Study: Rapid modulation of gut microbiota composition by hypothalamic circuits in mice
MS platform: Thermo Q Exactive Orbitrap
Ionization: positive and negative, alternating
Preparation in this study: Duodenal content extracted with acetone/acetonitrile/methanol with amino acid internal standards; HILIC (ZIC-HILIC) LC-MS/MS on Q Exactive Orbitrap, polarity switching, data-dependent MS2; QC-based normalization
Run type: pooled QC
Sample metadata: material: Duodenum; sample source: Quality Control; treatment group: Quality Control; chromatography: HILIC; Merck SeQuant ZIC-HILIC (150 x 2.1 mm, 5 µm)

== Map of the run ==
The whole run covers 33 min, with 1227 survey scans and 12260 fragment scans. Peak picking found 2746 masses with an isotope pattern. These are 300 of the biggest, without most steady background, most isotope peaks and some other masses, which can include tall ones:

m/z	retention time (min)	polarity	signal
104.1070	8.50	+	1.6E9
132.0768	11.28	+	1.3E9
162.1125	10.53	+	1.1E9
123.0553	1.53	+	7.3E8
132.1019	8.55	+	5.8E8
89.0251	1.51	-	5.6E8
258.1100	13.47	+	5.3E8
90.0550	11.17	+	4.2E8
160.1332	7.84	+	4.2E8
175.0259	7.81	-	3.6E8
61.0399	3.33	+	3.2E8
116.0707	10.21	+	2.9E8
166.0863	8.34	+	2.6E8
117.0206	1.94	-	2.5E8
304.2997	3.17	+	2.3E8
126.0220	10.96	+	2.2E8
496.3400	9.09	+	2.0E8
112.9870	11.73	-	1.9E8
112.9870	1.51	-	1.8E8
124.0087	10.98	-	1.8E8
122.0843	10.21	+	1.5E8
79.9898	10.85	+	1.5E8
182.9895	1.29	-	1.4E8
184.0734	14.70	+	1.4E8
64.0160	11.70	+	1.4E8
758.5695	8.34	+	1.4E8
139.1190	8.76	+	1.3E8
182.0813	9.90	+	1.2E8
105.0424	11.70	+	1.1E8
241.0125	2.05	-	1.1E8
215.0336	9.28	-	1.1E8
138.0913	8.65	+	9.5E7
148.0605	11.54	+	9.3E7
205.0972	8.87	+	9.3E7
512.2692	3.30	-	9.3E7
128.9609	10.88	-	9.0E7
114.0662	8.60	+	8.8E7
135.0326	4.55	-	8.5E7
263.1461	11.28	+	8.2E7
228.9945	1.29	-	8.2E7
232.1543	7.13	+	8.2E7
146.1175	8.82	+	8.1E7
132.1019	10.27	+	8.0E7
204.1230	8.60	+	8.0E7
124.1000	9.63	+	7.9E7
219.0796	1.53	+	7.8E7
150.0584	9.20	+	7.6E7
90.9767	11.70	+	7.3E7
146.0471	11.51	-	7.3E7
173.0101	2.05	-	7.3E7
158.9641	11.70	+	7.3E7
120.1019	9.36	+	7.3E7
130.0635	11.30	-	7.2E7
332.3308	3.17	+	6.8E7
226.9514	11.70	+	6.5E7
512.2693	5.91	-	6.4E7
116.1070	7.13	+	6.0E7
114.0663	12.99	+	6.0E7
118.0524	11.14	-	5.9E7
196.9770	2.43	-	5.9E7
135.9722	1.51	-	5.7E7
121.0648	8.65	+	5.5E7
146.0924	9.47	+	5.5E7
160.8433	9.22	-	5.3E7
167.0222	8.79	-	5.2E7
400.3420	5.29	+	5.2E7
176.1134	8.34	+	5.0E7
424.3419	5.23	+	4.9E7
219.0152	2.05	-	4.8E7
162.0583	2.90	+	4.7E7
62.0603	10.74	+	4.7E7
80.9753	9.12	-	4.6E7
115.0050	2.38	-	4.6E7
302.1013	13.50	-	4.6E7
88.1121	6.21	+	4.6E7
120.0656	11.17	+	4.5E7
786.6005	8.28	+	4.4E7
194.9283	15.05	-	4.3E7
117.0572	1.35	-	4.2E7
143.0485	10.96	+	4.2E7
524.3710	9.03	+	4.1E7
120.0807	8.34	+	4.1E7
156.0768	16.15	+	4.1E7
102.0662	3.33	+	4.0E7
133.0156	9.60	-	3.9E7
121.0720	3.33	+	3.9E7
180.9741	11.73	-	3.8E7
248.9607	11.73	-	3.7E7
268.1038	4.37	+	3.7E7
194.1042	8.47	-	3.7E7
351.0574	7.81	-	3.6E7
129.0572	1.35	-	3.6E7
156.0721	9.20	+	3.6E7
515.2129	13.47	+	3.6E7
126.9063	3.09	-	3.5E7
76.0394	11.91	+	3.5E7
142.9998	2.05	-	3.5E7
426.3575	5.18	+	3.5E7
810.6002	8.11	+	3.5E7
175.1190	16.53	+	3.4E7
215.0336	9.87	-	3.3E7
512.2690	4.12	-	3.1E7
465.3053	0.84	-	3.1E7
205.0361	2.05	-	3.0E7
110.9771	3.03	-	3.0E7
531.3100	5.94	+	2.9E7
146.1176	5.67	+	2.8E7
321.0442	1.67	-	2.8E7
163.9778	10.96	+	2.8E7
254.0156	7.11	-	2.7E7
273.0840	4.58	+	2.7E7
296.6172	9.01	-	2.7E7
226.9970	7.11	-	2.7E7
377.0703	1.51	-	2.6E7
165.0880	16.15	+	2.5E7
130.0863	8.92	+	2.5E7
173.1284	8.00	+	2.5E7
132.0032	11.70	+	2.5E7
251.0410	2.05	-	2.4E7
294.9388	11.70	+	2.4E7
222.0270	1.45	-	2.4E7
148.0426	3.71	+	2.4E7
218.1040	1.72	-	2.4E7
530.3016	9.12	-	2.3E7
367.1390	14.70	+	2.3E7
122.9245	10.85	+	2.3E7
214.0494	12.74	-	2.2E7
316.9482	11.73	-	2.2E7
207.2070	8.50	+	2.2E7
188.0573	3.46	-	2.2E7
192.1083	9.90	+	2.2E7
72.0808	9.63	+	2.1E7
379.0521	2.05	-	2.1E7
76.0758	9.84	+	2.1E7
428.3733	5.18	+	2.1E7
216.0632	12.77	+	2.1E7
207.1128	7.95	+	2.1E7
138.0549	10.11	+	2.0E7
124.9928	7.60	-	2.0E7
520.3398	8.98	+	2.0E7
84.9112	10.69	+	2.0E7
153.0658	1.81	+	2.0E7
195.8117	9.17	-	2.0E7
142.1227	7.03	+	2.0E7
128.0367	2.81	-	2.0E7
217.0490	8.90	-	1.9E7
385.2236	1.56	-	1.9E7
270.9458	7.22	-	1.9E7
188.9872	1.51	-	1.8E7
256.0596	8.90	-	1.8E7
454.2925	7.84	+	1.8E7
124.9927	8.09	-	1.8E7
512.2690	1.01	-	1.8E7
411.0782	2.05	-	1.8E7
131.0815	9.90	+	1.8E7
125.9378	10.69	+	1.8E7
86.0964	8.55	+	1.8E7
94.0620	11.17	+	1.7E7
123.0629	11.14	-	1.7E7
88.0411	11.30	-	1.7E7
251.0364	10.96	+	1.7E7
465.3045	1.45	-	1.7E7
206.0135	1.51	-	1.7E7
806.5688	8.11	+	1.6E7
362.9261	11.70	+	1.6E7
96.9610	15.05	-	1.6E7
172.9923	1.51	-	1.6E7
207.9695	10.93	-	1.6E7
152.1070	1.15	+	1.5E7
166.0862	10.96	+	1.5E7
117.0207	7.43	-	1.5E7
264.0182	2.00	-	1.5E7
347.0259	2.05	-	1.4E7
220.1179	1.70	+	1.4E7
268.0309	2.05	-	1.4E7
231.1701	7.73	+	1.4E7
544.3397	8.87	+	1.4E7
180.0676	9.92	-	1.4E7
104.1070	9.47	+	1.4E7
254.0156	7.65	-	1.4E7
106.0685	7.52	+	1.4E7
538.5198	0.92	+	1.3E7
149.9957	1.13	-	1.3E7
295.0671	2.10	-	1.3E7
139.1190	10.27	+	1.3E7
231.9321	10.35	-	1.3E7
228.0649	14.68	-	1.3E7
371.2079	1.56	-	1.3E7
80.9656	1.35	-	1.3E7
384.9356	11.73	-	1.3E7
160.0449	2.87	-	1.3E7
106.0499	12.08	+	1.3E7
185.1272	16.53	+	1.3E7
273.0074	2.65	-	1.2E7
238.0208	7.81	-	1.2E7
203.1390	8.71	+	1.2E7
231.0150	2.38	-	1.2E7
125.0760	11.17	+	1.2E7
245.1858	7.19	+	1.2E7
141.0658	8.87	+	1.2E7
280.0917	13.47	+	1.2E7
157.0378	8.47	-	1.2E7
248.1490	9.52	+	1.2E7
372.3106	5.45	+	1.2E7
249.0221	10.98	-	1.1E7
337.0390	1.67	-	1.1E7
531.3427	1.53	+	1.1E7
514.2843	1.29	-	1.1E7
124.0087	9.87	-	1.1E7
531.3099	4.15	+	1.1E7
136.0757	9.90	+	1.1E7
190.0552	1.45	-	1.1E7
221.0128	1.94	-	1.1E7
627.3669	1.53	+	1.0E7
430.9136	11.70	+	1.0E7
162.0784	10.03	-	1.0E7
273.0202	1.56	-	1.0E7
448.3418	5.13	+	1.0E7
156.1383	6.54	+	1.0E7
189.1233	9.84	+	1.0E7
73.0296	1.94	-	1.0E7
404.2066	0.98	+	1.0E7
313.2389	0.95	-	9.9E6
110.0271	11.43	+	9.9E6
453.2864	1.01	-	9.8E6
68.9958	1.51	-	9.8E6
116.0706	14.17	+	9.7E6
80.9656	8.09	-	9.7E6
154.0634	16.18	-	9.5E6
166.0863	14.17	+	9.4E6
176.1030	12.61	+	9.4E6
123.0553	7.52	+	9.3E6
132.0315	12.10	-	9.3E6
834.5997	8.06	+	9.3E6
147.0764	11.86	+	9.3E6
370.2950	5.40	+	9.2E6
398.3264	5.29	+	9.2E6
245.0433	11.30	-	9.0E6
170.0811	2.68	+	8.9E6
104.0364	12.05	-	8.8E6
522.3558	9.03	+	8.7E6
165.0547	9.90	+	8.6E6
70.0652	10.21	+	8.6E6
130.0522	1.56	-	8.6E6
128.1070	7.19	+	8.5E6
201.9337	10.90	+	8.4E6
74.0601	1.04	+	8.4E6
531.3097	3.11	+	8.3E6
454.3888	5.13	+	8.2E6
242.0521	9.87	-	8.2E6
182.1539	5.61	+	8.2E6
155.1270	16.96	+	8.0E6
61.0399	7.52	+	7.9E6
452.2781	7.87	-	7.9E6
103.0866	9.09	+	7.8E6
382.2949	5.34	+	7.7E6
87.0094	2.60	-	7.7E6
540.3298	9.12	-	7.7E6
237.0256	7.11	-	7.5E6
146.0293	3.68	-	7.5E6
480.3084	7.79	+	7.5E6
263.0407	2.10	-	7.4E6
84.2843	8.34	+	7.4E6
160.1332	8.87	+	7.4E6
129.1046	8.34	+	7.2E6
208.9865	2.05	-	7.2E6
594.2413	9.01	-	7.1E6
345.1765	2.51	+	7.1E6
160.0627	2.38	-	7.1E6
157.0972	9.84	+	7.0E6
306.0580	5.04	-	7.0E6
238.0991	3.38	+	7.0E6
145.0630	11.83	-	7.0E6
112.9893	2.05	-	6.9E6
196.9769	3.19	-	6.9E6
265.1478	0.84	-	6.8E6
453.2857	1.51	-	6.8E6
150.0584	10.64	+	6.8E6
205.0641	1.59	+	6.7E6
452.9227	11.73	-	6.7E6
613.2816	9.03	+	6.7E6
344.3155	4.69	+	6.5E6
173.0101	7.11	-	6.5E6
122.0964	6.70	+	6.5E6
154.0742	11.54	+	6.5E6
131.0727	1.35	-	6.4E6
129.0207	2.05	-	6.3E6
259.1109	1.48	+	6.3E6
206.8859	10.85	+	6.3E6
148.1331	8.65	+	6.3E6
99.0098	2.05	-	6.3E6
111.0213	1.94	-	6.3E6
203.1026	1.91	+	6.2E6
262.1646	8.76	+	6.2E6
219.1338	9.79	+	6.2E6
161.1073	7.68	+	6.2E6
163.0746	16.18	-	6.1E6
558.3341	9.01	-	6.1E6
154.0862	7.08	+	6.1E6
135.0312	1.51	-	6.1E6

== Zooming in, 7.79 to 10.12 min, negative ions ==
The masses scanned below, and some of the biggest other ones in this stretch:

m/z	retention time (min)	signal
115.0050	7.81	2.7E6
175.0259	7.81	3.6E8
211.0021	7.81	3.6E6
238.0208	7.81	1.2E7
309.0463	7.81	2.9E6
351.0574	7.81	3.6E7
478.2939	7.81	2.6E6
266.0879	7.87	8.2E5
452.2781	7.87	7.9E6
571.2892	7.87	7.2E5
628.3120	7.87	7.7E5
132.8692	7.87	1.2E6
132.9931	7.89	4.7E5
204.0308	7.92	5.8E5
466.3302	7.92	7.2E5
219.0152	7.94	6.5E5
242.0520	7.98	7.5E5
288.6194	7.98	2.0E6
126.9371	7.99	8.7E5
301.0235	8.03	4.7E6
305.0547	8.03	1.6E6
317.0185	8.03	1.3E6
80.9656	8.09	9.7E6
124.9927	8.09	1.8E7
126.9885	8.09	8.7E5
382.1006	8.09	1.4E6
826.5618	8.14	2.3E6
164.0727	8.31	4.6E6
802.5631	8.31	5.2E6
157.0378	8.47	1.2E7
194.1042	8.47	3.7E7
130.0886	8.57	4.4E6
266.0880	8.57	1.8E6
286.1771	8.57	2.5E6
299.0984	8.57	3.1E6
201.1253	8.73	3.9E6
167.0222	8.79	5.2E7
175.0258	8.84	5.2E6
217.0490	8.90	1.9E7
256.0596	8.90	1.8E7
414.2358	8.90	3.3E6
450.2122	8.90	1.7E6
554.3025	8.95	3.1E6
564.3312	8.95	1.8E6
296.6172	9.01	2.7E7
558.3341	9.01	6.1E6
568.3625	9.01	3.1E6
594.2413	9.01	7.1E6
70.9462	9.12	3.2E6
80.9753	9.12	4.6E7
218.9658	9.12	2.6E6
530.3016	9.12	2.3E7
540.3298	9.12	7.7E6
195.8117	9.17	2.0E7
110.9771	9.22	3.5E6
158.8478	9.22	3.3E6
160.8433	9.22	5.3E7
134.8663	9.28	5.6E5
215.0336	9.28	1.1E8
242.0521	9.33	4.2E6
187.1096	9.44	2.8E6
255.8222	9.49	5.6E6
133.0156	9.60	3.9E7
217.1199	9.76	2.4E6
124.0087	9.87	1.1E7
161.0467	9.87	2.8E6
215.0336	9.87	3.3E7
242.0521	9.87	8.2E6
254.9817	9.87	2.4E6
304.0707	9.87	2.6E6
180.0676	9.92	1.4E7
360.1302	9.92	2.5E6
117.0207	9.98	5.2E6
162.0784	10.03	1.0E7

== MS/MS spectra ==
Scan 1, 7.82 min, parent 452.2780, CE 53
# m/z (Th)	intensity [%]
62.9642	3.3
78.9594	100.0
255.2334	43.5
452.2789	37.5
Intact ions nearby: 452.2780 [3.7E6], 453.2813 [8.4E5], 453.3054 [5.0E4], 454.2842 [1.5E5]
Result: [M-H]- of LPE 16:0, C21H44NO7P (rule-based lipid annotation).
Peak formulas, by exact mass: 452.2789 C21H43NO7P- precursor | 255.2334 C16H31O2- | 78.9594 O3P-

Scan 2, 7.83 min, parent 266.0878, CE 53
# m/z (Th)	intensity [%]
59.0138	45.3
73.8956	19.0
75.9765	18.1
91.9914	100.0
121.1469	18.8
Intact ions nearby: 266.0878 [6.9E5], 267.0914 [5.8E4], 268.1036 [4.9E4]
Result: The ion is C9H16NO8-. Confidence 0.98. Class: Organooxygen compounds. This scan alone may not settle the call.
Peak formulas, by exact mass: 59.0138 C2H3O2-

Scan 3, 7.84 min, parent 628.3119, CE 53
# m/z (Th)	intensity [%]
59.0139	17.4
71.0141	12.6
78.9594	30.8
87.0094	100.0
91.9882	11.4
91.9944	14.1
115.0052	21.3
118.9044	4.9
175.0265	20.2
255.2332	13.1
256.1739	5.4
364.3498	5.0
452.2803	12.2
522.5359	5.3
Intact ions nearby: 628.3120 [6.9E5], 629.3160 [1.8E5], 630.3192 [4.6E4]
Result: Losses from the precursor: C6H8O6 to 452.2803. By mass alone: 71.0141 C3H3O2-, 59.0139 C2H3O2-.

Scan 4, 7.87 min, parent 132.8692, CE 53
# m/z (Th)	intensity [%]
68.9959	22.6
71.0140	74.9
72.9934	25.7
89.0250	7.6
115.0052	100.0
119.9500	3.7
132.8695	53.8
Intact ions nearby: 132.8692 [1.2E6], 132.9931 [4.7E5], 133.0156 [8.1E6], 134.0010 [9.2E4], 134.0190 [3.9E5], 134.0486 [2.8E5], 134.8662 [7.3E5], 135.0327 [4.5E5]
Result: No confident match or formula. The spectrum may be mixed.

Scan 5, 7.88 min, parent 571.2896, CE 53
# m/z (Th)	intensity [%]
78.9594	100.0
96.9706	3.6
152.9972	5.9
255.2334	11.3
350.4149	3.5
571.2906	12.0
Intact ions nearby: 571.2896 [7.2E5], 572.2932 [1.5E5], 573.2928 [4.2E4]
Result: Tentatively the lipid LPI 16:0 (C25H49O12P, [M-H]-). Confidence 0.59.
Peak formulas, by exact mass: 571.2906 C25H48O12P- precursor | 255.2334 C16H31O2- | 78.9594 O3P-

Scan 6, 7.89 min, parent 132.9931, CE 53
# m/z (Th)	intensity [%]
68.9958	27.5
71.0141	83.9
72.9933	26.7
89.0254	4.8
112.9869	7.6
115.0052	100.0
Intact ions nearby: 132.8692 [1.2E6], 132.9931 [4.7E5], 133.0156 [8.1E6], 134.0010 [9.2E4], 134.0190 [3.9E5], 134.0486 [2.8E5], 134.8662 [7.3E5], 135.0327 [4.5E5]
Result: By mass alone: 71.0141 C3H3O2-. The spectrum may be mixed.

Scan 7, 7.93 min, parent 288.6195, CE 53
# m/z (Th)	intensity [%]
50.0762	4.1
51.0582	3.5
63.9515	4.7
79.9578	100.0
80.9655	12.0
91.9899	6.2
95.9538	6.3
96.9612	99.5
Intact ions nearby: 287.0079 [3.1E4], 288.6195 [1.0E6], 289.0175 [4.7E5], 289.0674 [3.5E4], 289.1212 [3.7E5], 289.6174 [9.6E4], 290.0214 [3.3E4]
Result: Reads as multiply charged ion. This ion alone may not settle the call. Confidence 0.90.

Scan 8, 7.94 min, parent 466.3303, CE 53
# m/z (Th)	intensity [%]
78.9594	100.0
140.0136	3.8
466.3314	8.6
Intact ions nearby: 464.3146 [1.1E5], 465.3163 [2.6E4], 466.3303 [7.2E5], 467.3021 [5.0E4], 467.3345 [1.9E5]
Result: Ion formula probably C23H49NO6P-. Confidence 0.84.
Peak formulas, by exact mass: 466.3314 C23H49NO6P- precursor | 78.9594 O3P-

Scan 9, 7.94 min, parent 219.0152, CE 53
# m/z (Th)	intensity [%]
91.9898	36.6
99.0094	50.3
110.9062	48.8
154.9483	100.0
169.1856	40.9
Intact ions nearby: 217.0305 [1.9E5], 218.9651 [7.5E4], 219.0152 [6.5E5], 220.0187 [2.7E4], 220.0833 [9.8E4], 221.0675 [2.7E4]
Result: The ion is C7H7O8-. This scan alone may not settle the call. Some main peaks are unassigned, so the spectrum may be mixed.

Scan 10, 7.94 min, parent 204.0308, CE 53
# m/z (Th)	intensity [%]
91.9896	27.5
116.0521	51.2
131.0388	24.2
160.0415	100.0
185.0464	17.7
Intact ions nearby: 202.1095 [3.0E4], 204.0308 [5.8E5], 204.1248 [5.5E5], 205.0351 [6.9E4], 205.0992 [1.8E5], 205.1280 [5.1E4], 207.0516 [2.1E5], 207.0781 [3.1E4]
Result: C10H6NO4-; most likely C10H7NO4 as [M-H]-. No structure assigned. This scan alone may not settle the call. Confidence 0.76.
Peak formulas, by exact mass: 160.0415 C9H6NO2- (loss of CO2) | 131.0388 C8H5NO-•

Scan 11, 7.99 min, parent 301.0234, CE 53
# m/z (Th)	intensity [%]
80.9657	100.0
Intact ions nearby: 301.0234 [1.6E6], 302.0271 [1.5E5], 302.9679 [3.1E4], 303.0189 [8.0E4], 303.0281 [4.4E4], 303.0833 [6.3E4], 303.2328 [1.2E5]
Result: Ion formula probably C8H13O10S-. This scan alone may not settle the call. Confidence 0.80.
Peak formulas, by exact mass: 80.9657 HO3S-

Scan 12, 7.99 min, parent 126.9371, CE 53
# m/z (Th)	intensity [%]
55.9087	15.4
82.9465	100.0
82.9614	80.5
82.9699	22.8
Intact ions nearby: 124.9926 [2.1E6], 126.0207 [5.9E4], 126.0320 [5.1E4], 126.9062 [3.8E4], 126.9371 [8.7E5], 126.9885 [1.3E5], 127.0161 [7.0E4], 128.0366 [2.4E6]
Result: Reads as inorganic or metal-containing ion. Confidence 0.80.

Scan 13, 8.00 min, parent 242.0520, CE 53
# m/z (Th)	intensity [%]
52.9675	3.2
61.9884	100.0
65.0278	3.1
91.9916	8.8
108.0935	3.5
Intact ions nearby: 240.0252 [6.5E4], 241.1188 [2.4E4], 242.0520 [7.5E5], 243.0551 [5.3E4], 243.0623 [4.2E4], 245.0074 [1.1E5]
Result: Ion formula probably C6H12NO9-. This scan alone may not settle the call. Confidence 0.72.

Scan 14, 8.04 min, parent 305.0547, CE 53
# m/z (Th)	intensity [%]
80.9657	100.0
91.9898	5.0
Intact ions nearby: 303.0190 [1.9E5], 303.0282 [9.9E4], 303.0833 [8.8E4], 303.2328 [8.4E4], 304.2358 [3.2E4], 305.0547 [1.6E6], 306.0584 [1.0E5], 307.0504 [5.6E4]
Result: Tentative formulas, best first: C8H17O10S-, score 0.44.

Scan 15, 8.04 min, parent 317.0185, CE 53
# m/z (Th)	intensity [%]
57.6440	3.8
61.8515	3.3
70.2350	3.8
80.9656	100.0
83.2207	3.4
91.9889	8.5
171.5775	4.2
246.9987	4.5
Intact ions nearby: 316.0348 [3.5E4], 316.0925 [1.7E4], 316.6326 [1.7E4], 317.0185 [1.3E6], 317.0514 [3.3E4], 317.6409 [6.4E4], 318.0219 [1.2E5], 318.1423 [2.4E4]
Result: Ion formula probably C8H13O11S-. Confidence 0.68.
Peak formulas, by exact mass: 80.9656 HO3S-

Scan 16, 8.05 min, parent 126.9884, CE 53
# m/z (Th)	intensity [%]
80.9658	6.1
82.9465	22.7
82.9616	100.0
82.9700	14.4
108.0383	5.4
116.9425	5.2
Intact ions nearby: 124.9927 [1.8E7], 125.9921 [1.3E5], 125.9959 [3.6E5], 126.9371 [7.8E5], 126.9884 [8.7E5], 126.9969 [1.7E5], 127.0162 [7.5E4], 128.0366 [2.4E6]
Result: Reads as inorganic or metal-containing ion. Confidence 0.80. The spectrum may be mixed.

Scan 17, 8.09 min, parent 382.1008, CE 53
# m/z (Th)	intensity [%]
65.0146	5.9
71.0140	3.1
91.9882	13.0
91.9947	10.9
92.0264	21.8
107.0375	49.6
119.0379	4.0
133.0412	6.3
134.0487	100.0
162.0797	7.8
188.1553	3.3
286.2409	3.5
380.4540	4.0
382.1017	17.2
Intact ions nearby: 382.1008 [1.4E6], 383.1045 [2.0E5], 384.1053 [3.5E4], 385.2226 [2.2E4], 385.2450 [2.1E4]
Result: The ion is C14H16N5O8-. Confidence 1.00. Class: Purine nucleosides.
Peak formulas, by exact mass: 382.1017 C14H16N5O8- precursor | 134.0487 C7H6N2O-• | 133.0412 C7H5N2O- | 107.0375 C6H5NO-• | 92.0264 C4H2N3- | 65.0146 C3HN2-
Structure candidates for C14H17N5O8 [M-H]-, most likely first: S-N6-succinyladenosine, O=C(O)CC(Nc1ncnc2c1ncn2C1OC(CO)C(O)C1O)C(=O)O (37%) | none of these (63%)

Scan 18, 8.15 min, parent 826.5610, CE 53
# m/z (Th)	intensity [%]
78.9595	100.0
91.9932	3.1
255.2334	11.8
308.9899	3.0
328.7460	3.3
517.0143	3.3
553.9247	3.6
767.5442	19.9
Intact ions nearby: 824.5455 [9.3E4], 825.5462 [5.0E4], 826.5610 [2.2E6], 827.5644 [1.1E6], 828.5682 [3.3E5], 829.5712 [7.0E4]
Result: Ion formula probably C45H81NO10P-. This scan alone may not settle the call. Confidence 0.69.
Peak formulas, by exact mass: 255.2334 C16H31O2- | 78.9595 O3P-

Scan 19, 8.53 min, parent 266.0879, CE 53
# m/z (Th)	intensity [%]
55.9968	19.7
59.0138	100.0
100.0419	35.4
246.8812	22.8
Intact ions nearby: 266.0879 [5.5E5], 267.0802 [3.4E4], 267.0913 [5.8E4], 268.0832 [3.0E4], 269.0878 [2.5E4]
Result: The ion is C9H16NO8-. Confidence 0.92.
Peak formulas, by exact mass: 59.0138 C2H3O2-

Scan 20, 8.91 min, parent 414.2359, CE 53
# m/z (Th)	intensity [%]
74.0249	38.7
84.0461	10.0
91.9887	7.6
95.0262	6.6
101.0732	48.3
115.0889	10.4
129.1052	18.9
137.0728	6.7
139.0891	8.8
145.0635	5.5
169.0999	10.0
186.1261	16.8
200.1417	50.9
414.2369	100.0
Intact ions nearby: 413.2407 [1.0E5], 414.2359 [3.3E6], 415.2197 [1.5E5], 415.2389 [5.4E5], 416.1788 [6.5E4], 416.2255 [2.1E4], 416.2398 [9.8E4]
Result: C18H32N5O6-; most likely C18H33N5O6 as [M-H]-. No structure assigned. Confidence 0.95. Class: Polypeptides.
Peak formulas, by exact mass: 414.2369 C18H32N5O6- precursor | 137.0728 C7H9N2O- | 101.0732 C4H9N2O- | 95.0262 C4H3N2O- | 84.0461 C4H6NO- | 74.0249 C2H4NO2-
Structure candidates for C18H33N5O6 [M-H]-, most likely first: CCC(C)C(N)C(=O)NCC(=O)NC(C(=O)NC(C)C(=O)NCC(=O)O)C(C)C (15%) | CC(NC(=O)C(N)C(C)C)C(=O)NC(C(=O)NC(C)C(=O)NCC(=O)O)C(C)C (7%) | CC(C)CC(N)C(=O)NCC(=O)NC(C(=O)NC(C)C(=O)NCC(=O)O)C(C)C (in silico) (3%) | none of these (75%)

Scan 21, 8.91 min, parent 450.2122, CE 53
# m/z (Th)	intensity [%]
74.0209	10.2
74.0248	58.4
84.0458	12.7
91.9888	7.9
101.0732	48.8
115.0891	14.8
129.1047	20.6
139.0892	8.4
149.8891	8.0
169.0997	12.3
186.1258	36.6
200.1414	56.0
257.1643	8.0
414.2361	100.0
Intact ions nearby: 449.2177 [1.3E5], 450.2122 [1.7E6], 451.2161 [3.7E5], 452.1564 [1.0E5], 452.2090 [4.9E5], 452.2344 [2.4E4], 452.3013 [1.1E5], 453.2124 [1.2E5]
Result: Elutes with scan 20, and together they fit one molecule, C18H33N5O6, as [M-H]- there and [M+Cl]- here. That would make the ion C18H33ClN5O6-.
Peak formulas, by exact mass: 414.2361 C18H32N5O6- (loss of HCl) | 200.1414 C9H18N3O2- | 186.1258 C8H16N3O2- | 84.0458 C4H6NO- | 74.0248 C2H4NO2-
Structure candidates for C18H33N5O6 [M+Cl]-, most likely first: CCC(C)C(N)C(=O)NCC(=O)NC(C(=O)NC(C)C(=O)NCC(=O)O)C(C)C (10%) | CC(C)CC(N)C(=O)NCC(=O)NC(C(=O)NC(C)C(=O)NCC(=O)O)C(C)C (in silico) (8%) | none of these (82%)

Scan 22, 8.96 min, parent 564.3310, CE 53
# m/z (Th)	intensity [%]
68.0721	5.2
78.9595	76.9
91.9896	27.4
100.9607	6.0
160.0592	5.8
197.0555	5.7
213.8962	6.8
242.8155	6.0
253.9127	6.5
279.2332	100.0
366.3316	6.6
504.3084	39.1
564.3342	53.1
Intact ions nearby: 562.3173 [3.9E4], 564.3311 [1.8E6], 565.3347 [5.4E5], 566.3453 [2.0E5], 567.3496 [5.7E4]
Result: LPC 18:2, C26H50NO7P, [M+HCOO]-; lysophosphatidylcholine by its class-specific fragments.
Peak formulas, by exact mass: 564.3342 C27H51NO9P- precursor | 279.2332 C18H31O2- | 78.9595 O3P-

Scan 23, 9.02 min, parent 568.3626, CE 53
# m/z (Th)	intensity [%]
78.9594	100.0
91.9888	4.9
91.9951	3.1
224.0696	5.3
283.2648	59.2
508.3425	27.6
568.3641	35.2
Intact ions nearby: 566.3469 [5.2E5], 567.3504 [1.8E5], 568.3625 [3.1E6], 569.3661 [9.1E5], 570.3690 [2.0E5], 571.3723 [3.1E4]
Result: Fragments are those of a lysophosphatidylcholine. Mass fits LPC 18:0, C26H54NO7P, as [M+HCOO]-. Branching and the place of the chain on the backbone are not determined.
Peak formulas, by exact mass: 568.3641 C27H55NO9P- precursor | 508.3425 C25H51NO7P- (loss of C2H4O2) | 283.2648 C18H35O2- | 224.0696 C7H15NO5P- | 78.9594 O3P-

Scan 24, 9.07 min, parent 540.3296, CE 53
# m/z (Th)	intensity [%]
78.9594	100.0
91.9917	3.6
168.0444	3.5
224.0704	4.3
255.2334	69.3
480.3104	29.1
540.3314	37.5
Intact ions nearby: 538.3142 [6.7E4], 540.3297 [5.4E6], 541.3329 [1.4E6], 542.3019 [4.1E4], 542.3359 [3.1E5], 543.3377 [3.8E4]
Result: Lipid: LPC 16:0 (C24H50NO7P, [M+HCOO]-). Branching and the place of the chain on the backbone are not determined.
Peak formulas, by exact mass: 540.3314 C25H51NO9P- precursor | 480.3104 C23H47NO7P- (loss of C2H4O2) | 255.2334 C16H31O2- | 224.0704 C7H15NO5P- | 78.9594 O3P-

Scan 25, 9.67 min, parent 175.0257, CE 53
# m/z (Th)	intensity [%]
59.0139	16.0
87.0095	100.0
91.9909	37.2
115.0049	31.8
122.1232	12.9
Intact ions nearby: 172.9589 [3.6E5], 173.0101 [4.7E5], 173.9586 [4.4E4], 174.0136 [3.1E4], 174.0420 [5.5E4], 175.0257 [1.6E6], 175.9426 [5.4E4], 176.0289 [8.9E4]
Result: Possibly a dimer of the ion at 87.0095. Losses from the precursor: C2H4O2 to 115.0049. By mass alone: 59.0139 C2H3O2-.

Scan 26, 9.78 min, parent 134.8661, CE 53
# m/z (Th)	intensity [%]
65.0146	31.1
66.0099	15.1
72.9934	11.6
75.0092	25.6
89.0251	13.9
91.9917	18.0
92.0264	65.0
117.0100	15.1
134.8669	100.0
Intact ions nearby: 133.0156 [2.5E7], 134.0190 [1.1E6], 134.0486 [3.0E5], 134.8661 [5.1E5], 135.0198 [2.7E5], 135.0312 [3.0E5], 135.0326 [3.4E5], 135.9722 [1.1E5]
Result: Unknown. The spectrum may be mixed.

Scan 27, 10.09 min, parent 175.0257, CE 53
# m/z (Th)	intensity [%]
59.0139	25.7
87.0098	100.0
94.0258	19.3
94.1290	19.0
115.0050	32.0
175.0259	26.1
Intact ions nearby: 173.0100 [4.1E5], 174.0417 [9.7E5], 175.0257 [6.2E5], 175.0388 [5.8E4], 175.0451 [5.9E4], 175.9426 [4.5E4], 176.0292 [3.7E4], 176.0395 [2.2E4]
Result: Ion formula probably C7H3N4O2-. May be an in-source fragment. Some main peaks are unassigned, so the spectrum may be mixed.

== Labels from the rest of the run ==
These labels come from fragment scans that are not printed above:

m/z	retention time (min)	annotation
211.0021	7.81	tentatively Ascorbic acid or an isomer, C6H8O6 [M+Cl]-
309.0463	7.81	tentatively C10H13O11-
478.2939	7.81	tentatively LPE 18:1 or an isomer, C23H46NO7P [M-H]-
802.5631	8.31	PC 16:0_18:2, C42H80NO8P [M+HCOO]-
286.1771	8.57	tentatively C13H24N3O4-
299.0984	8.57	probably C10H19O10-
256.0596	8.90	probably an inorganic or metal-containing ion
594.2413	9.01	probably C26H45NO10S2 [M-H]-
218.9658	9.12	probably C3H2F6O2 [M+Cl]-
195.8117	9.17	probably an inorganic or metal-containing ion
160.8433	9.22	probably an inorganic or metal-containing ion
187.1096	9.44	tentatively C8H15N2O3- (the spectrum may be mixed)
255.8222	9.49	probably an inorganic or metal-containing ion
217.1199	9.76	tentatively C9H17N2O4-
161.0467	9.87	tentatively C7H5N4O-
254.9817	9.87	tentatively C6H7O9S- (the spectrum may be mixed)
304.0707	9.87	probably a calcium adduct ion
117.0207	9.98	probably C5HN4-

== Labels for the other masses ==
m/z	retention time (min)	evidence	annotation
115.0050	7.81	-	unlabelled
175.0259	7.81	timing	probably [M-H]- of the molecule that gives 211.0021 (tentatively Ascorbic acid or an isomer)
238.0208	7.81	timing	probably [M+NO3]- of the molecule that gives 211.0021 (tentatively Ascorbic acid or an isomer)
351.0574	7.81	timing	probably [2M-H]- of the molecule that gives 211.0021 (tentatively Ascorbic acid or an isomer)
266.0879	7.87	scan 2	probably C9H16NO8-
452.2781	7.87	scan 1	LPE 16:0, C21H44NO7P [M-H]-
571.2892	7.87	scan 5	tentatively LPI 16:0, C25H49O12P [M-H]-
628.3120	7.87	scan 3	unlabelled
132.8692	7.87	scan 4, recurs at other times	unlabelled (perhaps background, or a peak's tail)
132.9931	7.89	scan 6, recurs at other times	unlabelled (perhaps background, or a peak's tail)
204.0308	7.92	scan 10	probably C10H7NO4 [M-H]-
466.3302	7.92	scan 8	tentatively C23H49NO6P-
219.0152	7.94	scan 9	probably C7H7O8- (the spectrum may be mixed)
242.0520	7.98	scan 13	tentatively C6H12NO9-
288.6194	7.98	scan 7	probably a multiply charged ion
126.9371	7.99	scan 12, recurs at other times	probably an inorganic or metal-containing ion (perhaps background, or a peak's tail)
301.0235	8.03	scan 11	tentatively C8H13O10S-
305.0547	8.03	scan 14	unlabelled
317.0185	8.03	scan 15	tentatively C8H13O11S-
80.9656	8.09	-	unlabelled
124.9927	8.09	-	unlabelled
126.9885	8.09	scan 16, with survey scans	probably an isotope peak of 124.9927
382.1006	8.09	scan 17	C14H16N5O8-
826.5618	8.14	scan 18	tentatively C45H81NO10P-
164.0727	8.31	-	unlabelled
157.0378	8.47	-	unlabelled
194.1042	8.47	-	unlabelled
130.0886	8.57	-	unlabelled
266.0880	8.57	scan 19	C9H16NO8-
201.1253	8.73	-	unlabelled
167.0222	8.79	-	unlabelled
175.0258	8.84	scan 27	tentatively C7H3N4O2- (the spectrum may be mixed)
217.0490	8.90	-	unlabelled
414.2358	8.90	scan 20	probably C18H33N5O6 [M-H]-
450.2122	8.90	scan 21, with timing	probably [M+Cl]- of the molecule that gives 414.2358 (C18H33N5O6)
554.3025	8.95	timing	probably [M+Cl]- of the molecule that gives 564.3312 (LPC 18:2)
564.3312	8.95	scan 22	LPC 18:2, C26H50NO7P [M+HCOO]-
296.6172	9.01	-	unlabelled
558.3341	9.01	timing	probably [M+Cl]- of the molecule that gives 568.3625 (LPC 18:0)
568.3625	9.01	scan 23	LPC 18:0, C26H54NO7P [M+HCOO]-
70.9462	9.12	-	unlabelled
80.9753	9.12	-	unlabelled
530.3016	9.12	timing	probably [M+Cl]- of the molecule that gives 540.3298 (LPC 16:0)
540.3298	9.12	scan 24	LPC 16:0, C24H50NO7P [M+HCOO]-
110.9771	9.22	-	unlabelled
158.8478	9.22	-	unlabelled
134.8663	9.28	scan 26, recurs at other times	unlabelled (perhaps background, or a peak's tail)
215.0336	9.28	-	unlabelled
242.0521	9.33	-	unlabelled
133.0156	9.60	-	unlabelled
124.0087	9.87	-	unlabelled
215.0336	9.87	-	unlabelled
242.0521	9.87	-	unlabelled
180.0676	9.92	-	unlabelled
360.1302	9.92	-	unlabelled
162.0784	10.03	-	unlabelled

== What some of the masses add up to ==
- At 7.81 min, 4 masses probably come from one molecule, tentatively Ascorbic acid or an isomer (C6H8O6): 211.0021 [M+Cl]-, 175.0259 [M-H]-, 238.0208 [M+NO3]- and 351.0574 [2M-H]-.
- At 8.90 min, 2 masses probably come from one molecule, C18H33N5O6: 414.2358 [M-H]- and 450.2122 [M+Cl]-.
- At 8.95 min, 2 masses probably come from one molecule, LPC 18:2 (C26H50NO7P): 564.3312 [M+HCOO]- and 554.3025 [M+Cl]-.
- At 9.01 min, 2 masses probably come from one molecule, LPC 18:0 (C26H54NO7P): 568.3625 [M+HCOO]- and 558.3341 [M+Cl]-.
- At 9.12 min, 2 masses probably come from one molecule, LPC 16:0 (C24H50NO7P): 540.3298 [M+HCOO]- and 530.3016 [M+Cl]-.